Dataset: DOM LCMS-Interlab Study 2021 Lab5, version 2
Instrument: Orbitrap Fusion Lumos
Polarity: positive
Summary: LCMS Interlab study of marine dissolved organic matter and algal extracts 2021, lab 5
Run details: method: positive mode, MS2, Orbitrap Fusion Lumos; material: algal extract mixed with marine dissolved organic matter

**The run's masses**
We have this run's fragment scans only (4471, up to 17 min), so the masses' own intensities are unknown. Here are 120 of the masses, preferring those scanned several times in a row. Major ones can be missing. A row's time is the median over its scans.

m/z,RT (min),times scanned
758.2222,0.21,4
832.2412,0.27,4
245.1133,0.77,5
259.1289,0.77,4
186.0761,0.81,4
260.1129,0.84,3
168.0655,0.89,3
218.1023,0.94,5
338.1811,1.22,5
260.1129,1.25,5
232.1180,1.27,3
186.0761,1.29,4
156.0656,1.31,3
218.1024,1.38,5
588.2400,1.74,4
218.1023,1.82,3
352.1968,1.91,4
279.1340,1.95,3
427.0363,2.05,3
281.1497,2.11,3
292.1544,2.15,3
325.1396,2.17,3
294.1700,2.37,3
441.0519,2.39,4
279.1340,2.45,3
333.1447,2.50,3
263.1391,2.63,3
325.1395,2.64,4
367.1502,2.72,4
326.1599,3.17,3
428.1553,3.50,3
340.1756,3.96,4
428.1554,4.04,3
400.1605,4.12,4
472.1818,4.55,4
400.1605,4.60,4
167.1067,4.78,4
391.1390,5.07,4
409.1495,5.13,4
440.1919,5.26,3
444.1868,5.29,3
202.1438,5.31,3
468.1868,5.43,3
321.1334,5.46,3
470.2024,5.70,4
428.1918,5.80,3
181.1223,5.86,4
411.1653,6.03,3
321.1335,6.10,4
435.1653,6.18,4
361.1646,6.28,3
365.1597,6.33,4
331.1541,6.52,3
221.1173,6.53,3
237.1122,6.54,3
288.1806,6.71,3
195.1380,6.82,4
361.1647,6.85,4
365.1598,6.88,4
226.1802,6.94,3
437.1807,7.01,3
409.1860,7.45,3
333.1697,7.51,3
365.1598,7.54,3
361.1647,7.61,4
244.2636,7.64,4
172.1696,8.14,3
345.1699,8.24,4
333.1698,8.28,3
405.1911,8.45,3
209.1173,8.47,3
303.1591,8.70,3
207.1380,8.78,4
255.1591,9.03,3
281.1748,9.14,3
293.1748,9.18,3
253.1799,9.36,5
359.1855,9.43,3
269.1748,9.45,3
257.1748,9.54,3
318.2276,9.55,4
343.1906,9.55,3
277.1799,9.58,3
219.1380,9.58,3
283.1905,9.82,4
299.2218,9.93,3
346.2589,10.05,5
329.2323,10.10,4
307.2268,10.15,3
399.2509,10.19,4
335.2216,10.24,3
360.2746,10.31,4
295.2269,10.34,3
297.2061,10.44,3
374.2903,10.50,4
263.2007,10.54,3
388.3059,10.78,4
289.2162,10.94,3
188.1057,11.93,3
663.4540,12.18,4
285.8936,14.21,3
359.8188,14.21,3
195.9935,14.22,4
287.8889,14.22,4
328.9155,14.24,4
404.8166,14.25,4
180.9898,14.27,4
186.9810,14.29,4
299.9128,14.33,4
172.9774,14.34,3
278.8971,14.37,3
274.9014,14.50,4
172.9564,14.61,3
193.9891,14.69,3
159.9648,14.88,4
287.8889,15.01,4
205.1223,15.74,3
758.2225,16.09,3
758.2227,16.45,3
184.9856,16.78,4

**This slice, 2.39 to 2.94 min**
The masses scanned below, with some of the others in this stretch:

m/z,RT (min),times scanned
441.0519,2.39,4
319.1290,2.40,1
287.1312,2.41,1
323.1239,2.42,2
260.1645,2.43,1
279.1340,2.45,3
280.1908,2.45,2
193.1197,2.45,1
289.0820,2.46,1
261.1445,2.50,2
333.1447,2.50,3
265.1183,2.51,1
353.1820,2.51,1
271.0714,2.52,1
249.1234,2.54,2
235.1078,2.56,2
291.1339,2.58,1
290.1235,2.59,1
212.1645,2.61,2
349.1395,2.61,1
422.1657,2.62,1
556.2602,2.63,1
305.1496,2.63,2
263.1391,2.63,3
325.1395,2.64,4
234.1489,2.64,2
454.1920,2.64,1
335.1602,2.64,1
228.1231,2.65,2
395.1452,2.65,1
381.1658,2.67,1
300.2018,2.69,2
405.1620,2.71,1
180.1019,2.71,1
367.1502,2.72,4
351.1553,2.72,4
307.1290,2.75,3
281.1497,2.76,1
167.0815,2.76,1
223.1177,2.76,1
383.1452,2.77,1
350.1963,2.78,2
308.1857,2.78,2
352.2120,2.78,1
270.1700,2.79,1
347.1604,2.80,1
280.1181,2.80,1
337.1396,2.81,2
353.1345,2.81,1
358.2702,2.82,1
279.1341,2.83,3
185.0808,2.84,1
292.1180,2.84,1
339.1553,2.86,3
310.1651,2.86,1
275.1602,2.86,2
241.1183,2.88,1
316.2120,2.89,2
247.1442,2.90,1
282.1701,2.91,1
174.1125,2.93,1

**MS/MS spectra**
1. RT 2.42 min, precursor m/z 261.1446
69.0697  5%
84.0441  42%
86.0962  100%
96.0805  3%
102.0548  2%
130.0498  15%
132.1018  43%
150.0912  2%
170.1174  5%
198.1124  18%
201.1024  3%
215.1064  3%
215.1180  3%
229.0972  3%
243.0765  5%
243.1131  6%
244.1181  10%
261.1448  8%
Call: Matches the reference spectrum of gamma-Glutamylleucine. Formula C11H20N2O5, ion [M+H]+, structure CC(C)CC(NC(=O)CCC(N)C(=O)O)C(=O)O. No standard was run, so an isomer is possible.
Peak assignments: 261.1448 precursor | 244.1181 C11H18NO5+ (loss of NH3) | 198.1124 C10H16NO3+ (loss of CH5NO2) | 170.1174 C9H16NO2+ (loss of C2H5NO3) | 132.1018 C6H14NO2+ (loss of C5H7NO3) | 130.0498 C5H8NO3+ (loss of C6H13NO2) | 102.0548 C4H8NO2+ (loss of C7H13NO3) | 86.0962 C5H12N+ (loss of C6H9NO5) | 84.0441 C4H6NO+ (loss of C7H15NO4)

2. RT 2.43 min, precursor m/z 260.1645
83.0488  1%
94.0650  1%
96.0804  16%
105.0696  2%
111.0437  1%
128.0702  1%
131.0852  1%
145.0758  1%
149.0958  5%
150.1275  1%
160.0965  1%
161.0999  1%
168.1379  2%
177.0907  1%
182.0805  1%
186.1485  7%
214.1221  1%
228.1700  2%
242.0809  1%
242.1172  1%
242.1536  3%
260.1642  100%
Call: Ion formula C16H22NO2+; adduct and structure open. Confidence 0.99.
Peak assignments: 260.1642 precursor | 242.1536 C16H20NO+ (loss of H2O) | 214.1221 C14H16NO+ (loss of C2H6O) | 177.0907 C11H13O2+ (loss of C5H9N) | 168.1379 C10H18NO+ (loss of C6H4O) | 150.1275 C10H16N+ (loss of C6H6O2) | 149.0958 C10H13O+ (loss of C6H9NO) | 131.0852 C10H11+ (loss of C6H11NO2) | 128.0702 C6H10NO2+ (loss of C10H12) | 111.0437 C6H7O2+ (loss of C10H15N) | 105.0696 C8H9+ (loss of C8H13NO2) | 96.0804 C6H10N+ (loss of C10H12O2) | 94.0650 C6H8N+ (loss of C10H14O2) | 83.0488 C5H7O+ (loss of C11H15NO)

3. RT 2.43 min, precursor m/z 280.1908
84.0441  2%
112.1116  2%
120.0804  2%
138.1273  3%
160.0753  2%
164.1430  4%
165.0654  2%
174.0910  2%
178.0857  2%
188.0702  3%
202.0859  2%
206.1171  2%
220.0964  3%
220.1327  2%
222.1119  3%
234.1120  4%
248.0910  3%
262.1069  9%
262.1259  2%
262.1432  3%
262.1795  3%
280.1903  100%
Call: Ion formula C16H26NO3+; adduct and structure open.

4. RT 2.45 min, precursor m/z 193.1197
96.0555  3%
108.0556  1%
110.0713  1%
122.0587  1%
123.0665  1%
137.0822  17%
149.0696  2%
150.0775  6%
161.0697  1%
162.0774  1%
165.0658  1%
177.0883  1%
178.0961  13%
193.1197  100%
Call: C8H13N6+; most likely C8H12N6 as [M+H]+. No structure assigned. Confidence 0.99.
Peak assignments: 193.1197 precursor | 178.0961 C7H10N6+• | 150.0775 C6H8N5+ (loss of C2H5N) | 149.0696 C6H7N5+• | 137.0822 C6H9N4+ (loss of C2H4N2) | 123.0665 C5H7N4+ (loss of C3H6N2) | 110.0713 C5H8N3+ (loss of C3H5N3) | 108.0556 C5H6N3+ (loss of C3H7N3) | 96.0555 C4H6N3+ (loss of C4H7N3)

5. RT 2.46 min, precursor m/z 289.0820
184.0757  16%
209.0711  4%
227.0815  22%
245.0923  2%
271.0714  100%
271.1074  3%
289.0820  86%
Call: Best ion formula, uncertain: C14H13N2O5+. Possibly formed in the source. Confidence 0.53.
Peak assignments: 289.0820 precursor | 271.0714 C14H11N2O4+ (loss of H2O) | 227.0815 C13H11N2O2+ (loss of CH2O3) | 184.0757 C12H10NO+ (loss of C2H3NO4)

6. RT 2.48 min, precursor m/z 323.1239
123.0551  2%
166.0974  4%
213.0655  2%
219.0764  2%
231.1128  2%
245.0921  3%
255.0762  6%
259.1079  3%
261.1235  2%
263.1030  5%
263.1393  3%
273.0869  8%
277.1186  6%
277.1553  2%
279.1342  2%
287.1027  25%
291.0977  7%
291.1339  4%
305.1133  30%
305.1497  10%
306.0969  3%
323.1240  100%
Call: C15H19N2O6+; most likely C15H18N2O6 as [M+H]+. No structure assigned. Confidence 0.88.
Peak assignments: 323.1240 precursor | 306.0969 C15H16NO6+ (loss of NH3) | 305.1133 C15H17N2O5+ (loss of H2O) | 291.0977 C14H15N2O5+ (loss of CH4O) | 287.1027 C15H15N2O4+ (loss of 2 H2O) | 279.1342 C14H19N2O4+ (loss of CO2) | 277.1186 C14H17N2O4+ (loss of CH2O2) | 273.0869 C14H13N2O4+ | 263.1030 C13H15N2O4+ (loss of C2H4O2) | 261.1235 C14H17N2O3+ (loss of CH2O3) | 259.1079 C14H15N2O3+ (loss of CH2O2 + H2O) | 255.0762 C14H11N2O3+ | 245.0921 C13H13N2O3+ (loss of C2H6O3) | 231.1128 C13H15N2O2+ (loss of C2H4O4) | 219.0764 C11H11N2O3+ (loss of C4H8O3) | 213.0655 C12H9N2O2+ | 123.0551 C6H7N2O+

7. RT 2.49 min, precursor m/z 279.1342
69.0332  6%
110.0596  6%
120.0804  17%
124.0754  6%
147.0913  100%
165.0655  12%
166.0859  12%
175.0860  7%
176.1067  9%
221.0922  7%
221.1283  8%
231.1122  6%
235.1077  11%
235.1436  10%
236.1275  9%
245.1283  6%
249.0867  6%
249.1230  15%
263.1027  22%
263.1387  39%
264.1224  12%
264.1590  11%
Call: Ion formula C14H19N2O4+; adduct and structure open. This scan alone may not settle the call. Confidence 0.93.
Peak assignments: 263.1027 C13H15N2O4+ (loss of CH4) | 249.1230 C13H17N2O3+ (loss of CH2O) | 249.0867 C12H13N2O4+ (loss of C2H6) | 236.1275 C13H18NO3+ (loss of HNCO) | 235.1436 C13H19N2O2+ (loss of CO2) | 235.1077 C12H15N2O3+ (loss of C2H4O) | 231.1122 C13H15N2O2+ (loss of CH4O2) | 221.1283 C12H17N2O2+ (loss of C2H2O2) | 221.0922 C11H13N2O3+ (loss of C3H6O) | 176.1067 C11H14NO+ (loss of C3H5NO3) | 175.0860 C10H11N2O+ (loss of C4H8O3) | 166.0859 C9H12NO2+ (loss of C5H7NO2) | 165.0655 C8H9N2O2+ (loss of C6H10O2) | 147.0913 C9H11N2+ (loss of C5H8O4) | 124.0754 C7H10NO+ (loss of C7H9NO3) | 120.0804 C8H10N+ (loss of C6H9NO4) | 110.0596 C6H8NO+ (loss of C8H11NO3) | 69.0332 C4H5O+

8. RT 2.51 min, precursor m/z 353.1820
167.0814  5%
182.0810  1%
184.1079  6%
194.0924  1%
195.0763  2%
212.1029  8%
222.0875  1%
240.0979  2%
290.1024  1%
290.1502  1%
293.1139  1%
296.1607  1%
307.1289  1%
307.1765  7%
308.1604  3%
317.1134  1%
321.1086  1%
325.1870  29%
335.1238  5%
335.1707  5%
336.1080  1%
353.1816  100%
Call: Ion formula C16H25N4O5+; adduct and structure open. Confidence 1.00.
Peak assignments: 353.1816 precursor | 335.1707 C16H23N4O4+ (loss of H2O) | 325.1870 C15H25N4O4+ (loss of CO) | 308.1604 C15H22N3O4+ (loss of CH3NO) | 307.1765 C15H23N4O3+ (loss of CH2O2) | 307.1289 C15H19N2O5+ (loss of CH6N2) | 296.1607 C14H22N3O4+ (loss of C2H3NO) | 290.1502 C15H20N3O3+ (loss of CH5NO2) | 240.0979 C10H14N3O4+ (loss of C6H11NO) | 222.0875 C10H12N3O3+ (loss of C6H13NO2) | 212.1029 C9H14N3O3+ (loss of C7H11NO2) | 195.0763 C9H11N2O3+ (loss of C7H14N2O2) | 194.0924 C9H12N3O2+ (loss of C7H13NO3) | 184.1079 C8H14N3O2+ (loss of C8H11NO3) | 167.0814 C8H11N2O2+ (loss of C8H14N2O3)

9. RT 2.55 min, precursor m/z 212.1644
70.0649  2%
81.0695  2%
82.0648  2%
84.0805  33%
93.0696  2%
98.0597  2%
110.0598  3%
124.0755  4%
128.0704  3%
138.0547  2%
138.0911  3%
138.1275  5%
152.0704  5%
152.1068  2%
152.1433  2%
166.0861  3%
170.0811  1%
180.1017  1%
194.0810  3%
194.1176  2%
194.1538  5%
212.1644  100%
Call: Ion formula C12H22NO2+; adduct and structure open. Confidence 0.99.
Peak assignments: 212.1644 precursor | 194.1538 C12H20NO+ (loss of H2O) | 152.1433 C10H18N+ (loss of C2H4O2) | 152.1068 C9H14NO+ (loss of C3H8O) | 138.1275 C9H16N+ (loss of C3H6O2) | 138.0911 C8H12NO+ (loss of C4H10O) | 128.0704 C6H10NO2+ (loss of C6H12) | 124.0755 C7H10NO+ (loss of C5H12O) | 110.0598 C6H8NO+ (loss of C6H14O) | 98.0597 C5H8NO+ (loss of C7H14O) | 93.0696 C7H9+ (loss of C5H13NO2) | 84.0805 C5H10N+ (loss of C7H12O2) | 82.0648 C5H8N+ (loss of C7H14O2) | 81.0695 C6H9+ (loss of C6H13NO2) | 70.0649 C4H8N+ (loss of C8H14O2)

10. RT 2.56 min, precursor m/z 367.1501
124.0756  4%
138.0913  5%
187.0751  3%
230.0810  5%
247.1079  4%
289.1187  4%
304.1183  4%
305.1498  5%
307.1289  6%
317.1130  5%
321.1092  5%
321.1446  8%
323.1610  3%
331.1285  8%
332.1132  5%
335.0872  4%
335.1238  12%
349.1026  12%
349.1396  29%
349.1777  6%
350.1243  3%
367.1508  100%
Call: Best ion formula, uncertain: C17H23N2O7+. Confidence 0.69.
Peak assignments: 367.1508 precursor | 349.1396 C17H21N2O6+ (loss of H2O) | 335.1238 C16H19N2O6+ (loss of CH4O) | 332.1132 C17H18NO6+ (loss of H2O + NH3) | 331.1285 C17H19N2O5+ (loss of 2 H2O) | 321.1446 C16H21N2O5+ (loss of CH2O2) | 317.1130 C16H17N2O5+ | 307.1289 C15H19N2O5+ (loss of C2H4O2) | 305.1498 C16H21N2O4+ (loss of CH2O3) | 304.1183 C16H18NO5+ (loss of CH5NO2) | 289.1187 C15H17N2O4+ (loss of C2H6O3) | 247.1079 C13H15N2O3+ (loss of C4H8O4) | 230.0810 C13H12NO3+ (loss of C4H11NO4) | 187.0751 C12H11O2+ (loss of C5H12N2O5) | 138.0913 C8H12NO+ | 124.0756 C7H10NO+

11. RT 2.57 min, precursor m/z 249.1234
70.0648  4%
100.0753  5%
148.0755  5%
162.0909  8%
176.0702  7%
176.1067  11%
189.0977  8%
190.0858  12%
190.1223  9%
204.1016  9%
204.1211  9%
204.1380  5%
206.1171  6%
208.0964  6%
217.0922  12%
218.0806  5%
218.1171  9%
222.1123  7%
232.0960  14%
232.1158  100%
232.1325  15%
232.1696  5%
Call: Best ion formula, uncertain: C13H17N2O3+. Some main peaks are unassigned, so the spectrum may be mixed.

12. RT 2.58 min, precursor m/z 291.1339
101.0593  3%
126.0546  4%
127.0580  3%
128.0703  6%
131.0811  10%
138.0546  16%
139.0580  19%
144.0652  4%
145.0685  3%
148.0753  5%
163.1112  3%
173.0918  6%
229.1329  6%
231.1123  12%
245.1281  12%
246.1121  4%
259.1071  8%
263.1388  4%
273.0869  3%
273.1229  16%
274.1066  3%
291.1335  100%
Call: Best ion formula, uncertain: C15H19N2O4+. Confidence 0.75.
Peak assignments: 291.1335 precursor | 274.1066 C15H16NO4+ (loss of NH3) | 273.1229 C15H17N2O3+ (loss of H2O) | 263.1388 C14H19N2O3+ (loss of CO) | 259.1071 C14H15N2O3+ (loss of CH4O) | 246.1121 C14H16NO3+ (loss of CH3NO) | 245.1281 C14H17N2O2+ (loss of CH2O2) | 231.1123 C13H15N2O2+ (loss of C2H4O2) | 229.1329 C14H17N2O+ (loss of CH2O3) | 173.0918 C7H13N2O3+ (loss of C8H6O) | 163.1112 C11H15O+ (loss of C4H4N2O3) | 148.0753 C9H10NO+ (loss of C6H9NO3) | 144.0652 C6H10NO3+ (loss of C9H9NO) | 138.0546 C7H8NO2+ (loss of C8H11NO2) | 131.0811 C5H11N2O2+ (loss of C10H8O2) | 128.0703 C6H10NO2+ (loss of C9H9NO2) | 126.0546 C6H8NO2+ (loss of C9H11NO2) | 101.0593 C5H9O2+ (loss of C10H10N2O2)

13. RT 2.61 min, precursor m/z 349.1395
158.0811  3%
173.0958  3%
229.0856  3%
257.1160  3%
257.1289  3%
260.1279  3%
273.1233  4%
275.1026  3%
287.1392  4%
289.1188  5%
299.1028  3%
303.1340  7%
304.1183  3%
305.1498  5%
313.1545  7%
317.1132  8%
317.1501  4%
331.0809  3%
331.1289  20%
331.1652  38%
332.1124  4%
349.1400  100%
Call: Ion formula C17H21N2O6+; adduct and structure open.

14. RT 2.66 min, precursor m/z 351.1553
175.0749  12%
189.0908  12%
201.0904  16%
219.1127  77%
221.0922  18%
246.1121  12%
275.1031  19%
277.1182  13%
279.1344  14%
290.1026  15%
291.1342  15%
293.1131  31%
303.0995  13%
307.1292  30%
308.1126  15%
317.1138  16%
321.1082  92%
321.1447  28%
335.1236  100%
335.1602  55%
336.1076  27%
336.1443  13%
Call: Ion formula C17H23N2O6+; adduct and structure open. This scan alone may not settle the call. Confidence 0.95.
Peak assignments: 335.1236 C16H19N2O6+ (loss of CH4) | 321.1447 C16H21N2O5+ (loss of CH2O) | 321.1082 C15H17N2O6+ (loss of C2H6) | 308.1126 C15H18NO6+ (loss of C2H5N) | 307.1292 C15H19N2O5+ (loss of C2H4O) | 293.1131 C14H17N2O5+ (loss of C3H6O) | 291.1342 C15H19N2O4+ (loss of C2H4O2) | 290.1026 C15H16NO5+ (loss of C2H7NO) | 279.1344 C14H19N2O4+ (loss of C3H4O2) | 277.1182 C14H17N2O4+ (loss of C3H6O2) | 275.1031 C14H15N2O4+ (loss of C3H8O2) | 246.1121 C14H16NO3+ (loss of C3H7NO3) | 221.0922 C11H13N2O3+ (loss of C6H10O3) | 219.1127 C12H15N2O2+ (loss of C5H8O4) | 201.0904 C13H13O2+ (loss of C4H10N2O4) | 189.0908 C12H13O2+ (loss of C5H10N2O4) | 175.0749 C11H11O2+ (loss of C6H12N2O4)

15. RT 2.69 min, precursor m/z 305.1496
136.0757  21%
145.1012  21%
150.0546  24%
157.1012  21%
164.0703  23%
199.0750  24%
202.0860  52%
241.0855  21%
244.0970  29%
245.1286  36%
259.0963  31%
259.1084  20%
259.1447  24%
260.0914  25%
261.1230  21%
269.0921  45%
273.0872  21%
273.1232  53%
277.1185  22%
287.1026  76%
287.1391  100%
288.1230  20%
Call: Neutral losses: H2O to 287.1391, CH4O to 273.1232, C2H7N to 260.0914, C2H4O2 to 245.1286. By mass alone: 157.1012 C12H13+, 145.1012 C11H13+, 136.0757 C8H10NO+. Often a marker: 136.0757 (tyrosine immonium); isomers are possible.

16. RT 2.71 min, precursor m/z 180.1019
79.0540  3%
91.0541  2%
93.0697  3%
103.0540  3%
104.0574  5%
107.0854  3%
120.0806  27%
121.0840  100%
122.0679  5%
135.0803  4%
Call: C10H14NO2+; most likely C10H13NO2 as [M+H]+. No structure assigned. Some main peaks are unassigned, so the spectrum may be mixed.

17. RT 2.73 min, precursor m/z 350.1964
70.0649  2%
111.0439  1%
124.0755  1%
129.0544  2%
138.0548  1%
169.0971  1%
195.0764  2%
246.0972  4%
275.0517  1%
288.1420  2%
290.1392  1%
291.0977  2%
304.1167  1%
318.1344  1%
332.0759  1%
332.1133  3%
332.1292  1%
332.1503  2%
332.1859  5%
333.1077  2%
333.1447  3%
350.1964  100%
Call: Neutral losses: H2O to 332.1859. By mass alone: 169.0971 C8H13N2O2+, 138.0548 C7H8NO2+, 129.0544 C6H9O3+, 124.0755 C7H10NO+, 111.0439 C6H7O2+, 70.0649 C4H8N+. Often a marker: 70.0649 (proline immonium); isomers are possible.

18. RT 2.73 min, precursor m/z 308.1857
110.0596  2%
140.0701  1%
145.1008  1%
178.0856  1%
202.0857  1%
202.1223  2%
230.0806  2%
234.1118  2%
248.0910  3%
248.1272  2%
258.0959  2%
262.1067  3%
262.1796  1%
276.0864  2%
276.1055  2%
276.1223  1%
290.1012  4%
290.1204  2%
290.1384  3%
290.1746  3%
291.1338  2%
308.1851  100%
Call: Best ion formula, uncertain: C17H26NO4+.

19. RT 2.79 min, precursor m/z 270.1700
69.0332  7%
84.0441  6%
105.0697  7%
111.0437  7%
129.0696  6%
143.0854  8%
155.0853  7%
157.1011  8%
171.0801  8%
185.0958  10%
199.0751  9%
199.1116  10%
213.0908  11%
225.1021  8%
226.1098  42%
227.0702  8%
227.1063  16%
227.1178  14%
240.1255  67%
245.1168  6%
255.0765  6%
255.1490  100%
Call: By mass alone: 111.0437 C6H7O2+, 105.0697 C8H9+, 84.0441 C4H6NO+, 69.0332 C4H5O+.

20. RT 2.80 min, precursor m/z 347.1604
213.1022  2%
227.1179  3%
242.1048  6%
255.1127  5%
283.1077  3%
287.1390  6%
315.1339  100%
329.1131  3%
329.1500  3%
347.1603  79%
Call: Tentatively COc1cc(-c2nc3c(n2O)C(=O)CC(C)(C)C3)cc(OC)c1OC or a related isomer (C18H22N2O5, [M+H]+). Confidence 0.52.
Peak assignments: 347.1603 precursor | 315.1339 C17H19N2O4+ (loss of CH4O) | 287.1390 C16H19N2O3+ (loss of C2H4O2) | 255.1127 C15H15N2O2+ (loss of C3H8O3)

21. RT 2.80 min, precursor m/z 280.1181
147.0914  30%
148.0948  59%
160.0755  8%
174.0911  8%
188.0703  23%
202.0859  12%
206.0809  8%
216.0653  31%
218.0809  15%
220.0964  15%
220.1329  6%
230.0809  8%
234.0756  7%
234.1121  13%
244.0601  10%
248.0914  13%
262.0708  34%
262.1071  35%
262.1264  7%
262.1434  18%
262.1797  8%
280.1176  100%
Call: Ion formula C14H18NO5+; adduct and structure open. Confidence 0.99.
Peak assignments: 280.1176 precursor | 262.1071 C14H16NO4+ (loss of H2O) | 248.0914 C13H14NO4+ (loss of CH4O) | 234.1121 C13H16NO3+ (loss of CH2O2) | 234.0756 C12H12NO4+ (loss of C2H6O) | 230.0809 C13H12NO3+ | 220.0964 C12H14NO3+ (loss of C2H4O2) | 218.0809 C12H12NO3+ (loss of C2H6O2) | 216.0653 C12H10NO3+ | 206.0809 C11H12NO3+ (loss of C3H6O2) | 202.0859 C12H12NO2+ (loss of C2H6O3) | 188.0703 C11H10NO2+ (loss of C3H8O3) | 174.0911 C11H12NO+ (loss of C3H6O4) | 160.0755 C10H10NO+ (loss of C4H8O4)

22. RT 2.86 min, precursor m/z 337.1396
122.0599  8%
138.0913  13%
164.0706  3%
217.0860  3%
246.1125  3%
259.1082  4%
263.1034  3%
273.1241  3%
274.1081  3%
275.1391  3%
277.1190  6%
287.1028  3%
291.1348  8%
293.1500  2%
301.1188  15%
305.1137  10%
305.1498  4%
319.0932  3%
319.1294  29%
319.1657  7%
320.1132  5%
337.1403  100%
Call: Ion formula C16H21N2O6+; adduct and structure open.

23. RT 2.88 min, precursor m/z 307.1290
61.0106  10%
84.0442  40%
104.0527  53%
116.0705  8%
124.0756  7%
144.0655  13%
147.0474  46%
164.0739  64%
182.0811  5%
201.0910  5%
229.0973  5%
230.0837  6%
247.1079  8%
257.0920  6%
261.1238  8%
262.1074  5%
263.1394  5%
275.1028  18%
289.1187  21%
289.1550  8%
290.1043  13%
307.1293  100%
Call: Ion formula C15H19N2O5+; adduct and structure open. This scan alone may not settle the call.

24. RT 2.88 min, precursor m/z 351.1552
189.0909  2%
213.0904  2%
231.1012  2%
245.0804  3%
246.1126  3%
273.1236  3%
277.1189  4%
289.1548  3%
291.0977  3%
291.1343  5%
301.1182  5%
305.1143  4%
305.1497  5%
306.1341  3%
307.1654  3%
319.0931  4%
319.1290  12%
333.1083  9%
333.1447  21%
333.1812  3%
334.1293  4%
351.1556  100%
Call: Best ion formula, uncertain: C17H23N2O6+. Confidence 0.75.
Peak assignments: 351.1556 precursor | 333.1447 C17H21N2O5+ (loss of H2O) | 319.1290 C16H19N2O5+ (loss of CH4O) | 307.1654 C16H23N2O4+ (loss of CO2) | 306.1341 C16H20NO5+ (loss of CH3NO) | 305.1497 C16H21N2O4+ (loss of CH2O2) | 301.1182 C16H17N2O4+ | 291.1343 C15H19N2O4+ (loss of C2H4O2) | 291.0977 C14H15N2O5+ (loss of C3H8O) | 289.1548 C16H21N2O3+ (loss of CH2O3) | 273.1236 C15H17N2O3+ (loss of C2H6O3) | 246.1126 C14H16NO3+ (loss of C3H7NO3) | 245.0804 C14H13O4+ (loss of C3H10N2O2) | 231.1012 C14H15O3+ (loss of C3H8N2O3) | 213.0904 C14H13O2+ (loss of C3H10N2O4) | 189.0909 C12H13O2+ (loss of C5H10N2O4)

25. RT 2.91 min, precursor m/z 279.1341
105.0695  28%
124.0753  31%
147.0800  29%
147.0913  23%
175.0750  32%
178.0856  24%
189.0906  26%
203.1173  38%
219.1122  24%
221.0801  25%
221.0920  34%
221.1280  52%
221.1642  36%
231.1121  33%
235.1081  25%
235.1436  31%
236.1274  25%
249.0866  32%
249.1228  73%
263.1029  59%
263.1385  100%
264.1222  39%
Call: Best ion formula, uncertain: C14H19N2O4+. Possibly formed in the source. Confidence 0.83.
Peak assignments: 263.1029 C13H15N2O4+ (loss of CH4) | 249.1228 C13H17N2O3+ (loss of CH2O) | 249.0866 C12H13N2O4+ (loss of C2H6) | 236.1274 C13H18NO3+ (loss of HNCO) | 235.1436 C13H19N2O2+ (loss of CO2) | 235.1081 C12H15N2O3+ (loss of C2H4O) | 231.1121 C13H15N2O2+ (loss of CH4O2) | 221.1280 C12H17N2O2+ (loss of C2H2O2) | 221.0920 C11H13N2O3+ (loss of C3H6O) | 221.0801 C12H13O4+ (loss of C2H6N2) | 219.1122 C12H15N2O2+ (loss of C2H4O2) | 203.1173 C12H15N2O+ (loss of C2H4O3) | 189.0906 C12H13O2+ (loss of C2H6N2O2) | 178.0856 C10H12NO2+ (loss of C4H7NO2) | 175.0750 C11H11O2+ (loss of C3H8N2O2) | 147.0913 C9H11N2+ (loss of C5H8O4) | 147.0800 C10H11O+ (loss of C4H8N2O3) | 124.0753 C7H10NO+ (loss of C7H9NO3) | 105.0695 C8H9+ (loss of C6H10N2O4)

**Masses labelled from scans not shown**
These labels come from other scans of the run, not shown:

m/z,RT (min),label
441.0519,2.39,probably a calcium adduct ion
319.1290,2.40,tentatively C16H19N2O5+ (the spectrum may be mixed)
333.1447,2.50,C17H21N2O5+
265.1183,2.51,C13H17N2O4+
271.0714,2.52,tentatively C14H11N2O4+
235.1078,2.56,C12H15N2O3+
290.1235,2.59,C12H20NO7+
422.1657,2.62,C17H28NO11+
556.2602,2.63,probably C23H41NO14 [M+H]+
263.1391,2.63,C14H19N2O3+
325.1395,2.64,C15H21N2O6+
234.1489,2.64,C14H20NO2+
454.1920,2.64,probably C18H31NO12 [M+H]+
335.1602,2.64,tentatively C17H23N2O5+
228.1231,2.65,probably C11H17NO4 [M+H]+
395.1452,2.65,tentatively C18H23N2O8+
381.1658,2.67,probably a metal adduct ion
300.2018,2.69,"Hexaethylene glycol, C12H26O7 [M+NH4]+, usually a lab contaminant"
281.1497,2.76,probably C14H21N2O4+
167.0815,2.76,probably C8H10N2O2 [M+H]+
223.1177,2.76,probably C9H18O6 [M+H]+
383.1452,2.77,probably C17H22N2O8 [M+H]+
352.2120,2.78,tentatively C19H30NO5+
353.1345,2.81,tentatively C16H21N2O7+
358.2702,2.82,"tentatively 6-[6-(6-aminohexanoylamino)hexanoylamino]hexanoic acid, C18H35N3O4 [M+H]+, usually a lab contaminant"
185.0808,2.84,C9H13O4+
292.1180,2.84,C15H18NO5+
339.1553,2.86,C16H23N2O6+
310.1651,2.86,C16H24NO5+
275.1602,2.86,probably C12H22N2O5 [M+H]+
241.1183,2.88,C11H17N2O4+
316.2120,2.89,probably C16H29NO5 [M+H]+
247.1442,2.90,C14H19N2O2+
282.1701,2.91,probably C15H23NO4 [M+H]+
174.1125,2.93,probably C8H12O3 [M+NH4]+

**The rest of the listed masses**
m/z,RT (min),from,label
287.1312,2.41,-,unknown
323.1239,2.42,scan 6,probably C15H18N2O6 [M+H]+
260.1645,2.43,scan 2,C16H22NO2+
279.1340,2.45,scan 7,probably C14H19N2O4+
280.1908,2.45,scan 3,probably C16H26NO3+
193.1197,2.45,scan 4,probably C8H12N6 [M+H]+
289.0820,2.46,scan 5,tentatively C14H13N2O5+
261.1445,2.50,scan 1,"putatively gamma-Glutamylleucine or an isomer, C11H20N2O5 [M+H]+"
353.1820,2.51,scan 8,C16H25N4O5+
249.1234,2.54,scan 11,tentatively C13H17N2O3+ (the spectrum may be mixed)
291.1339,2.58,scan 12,tentatively C15H19N2O4+
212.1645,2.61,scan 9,C12H22NO2+
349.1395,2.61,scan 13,probably C17H21N2O6+
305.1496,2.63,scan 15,unknown
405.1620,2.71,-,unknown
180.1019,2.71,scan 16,probably C10H13NO2 [M+H]+ (the spectrum may be mixed)
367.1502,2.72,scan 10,tentatively C17H23N2O7+
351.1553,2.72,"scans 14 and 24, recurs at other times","probably C17H23N2O6+ (perhaps background, or a peak's tail)"
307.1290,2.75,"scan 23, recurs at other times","probably C15H19N2O5+ (perhaps background, or a peak's tail)"
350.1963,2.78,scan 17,unknown
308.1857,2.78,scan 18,tentatively C17H26NO4+
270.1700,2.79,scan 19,unknown
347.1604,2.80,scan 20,"tentatively COc1cc(-c2nc3c(n2O)C(=O)CC(C)(C)C3)cc(OC)c1OC or an isomer, C18H22N2O5 [M+H]+"
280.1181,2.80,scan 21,C14H18NO5+
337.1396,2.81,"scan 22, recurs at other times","probably C16H21N2O6+ (perhaps background, or a peak's tail)"
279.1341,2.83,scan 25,tentatively C14H19N2O4+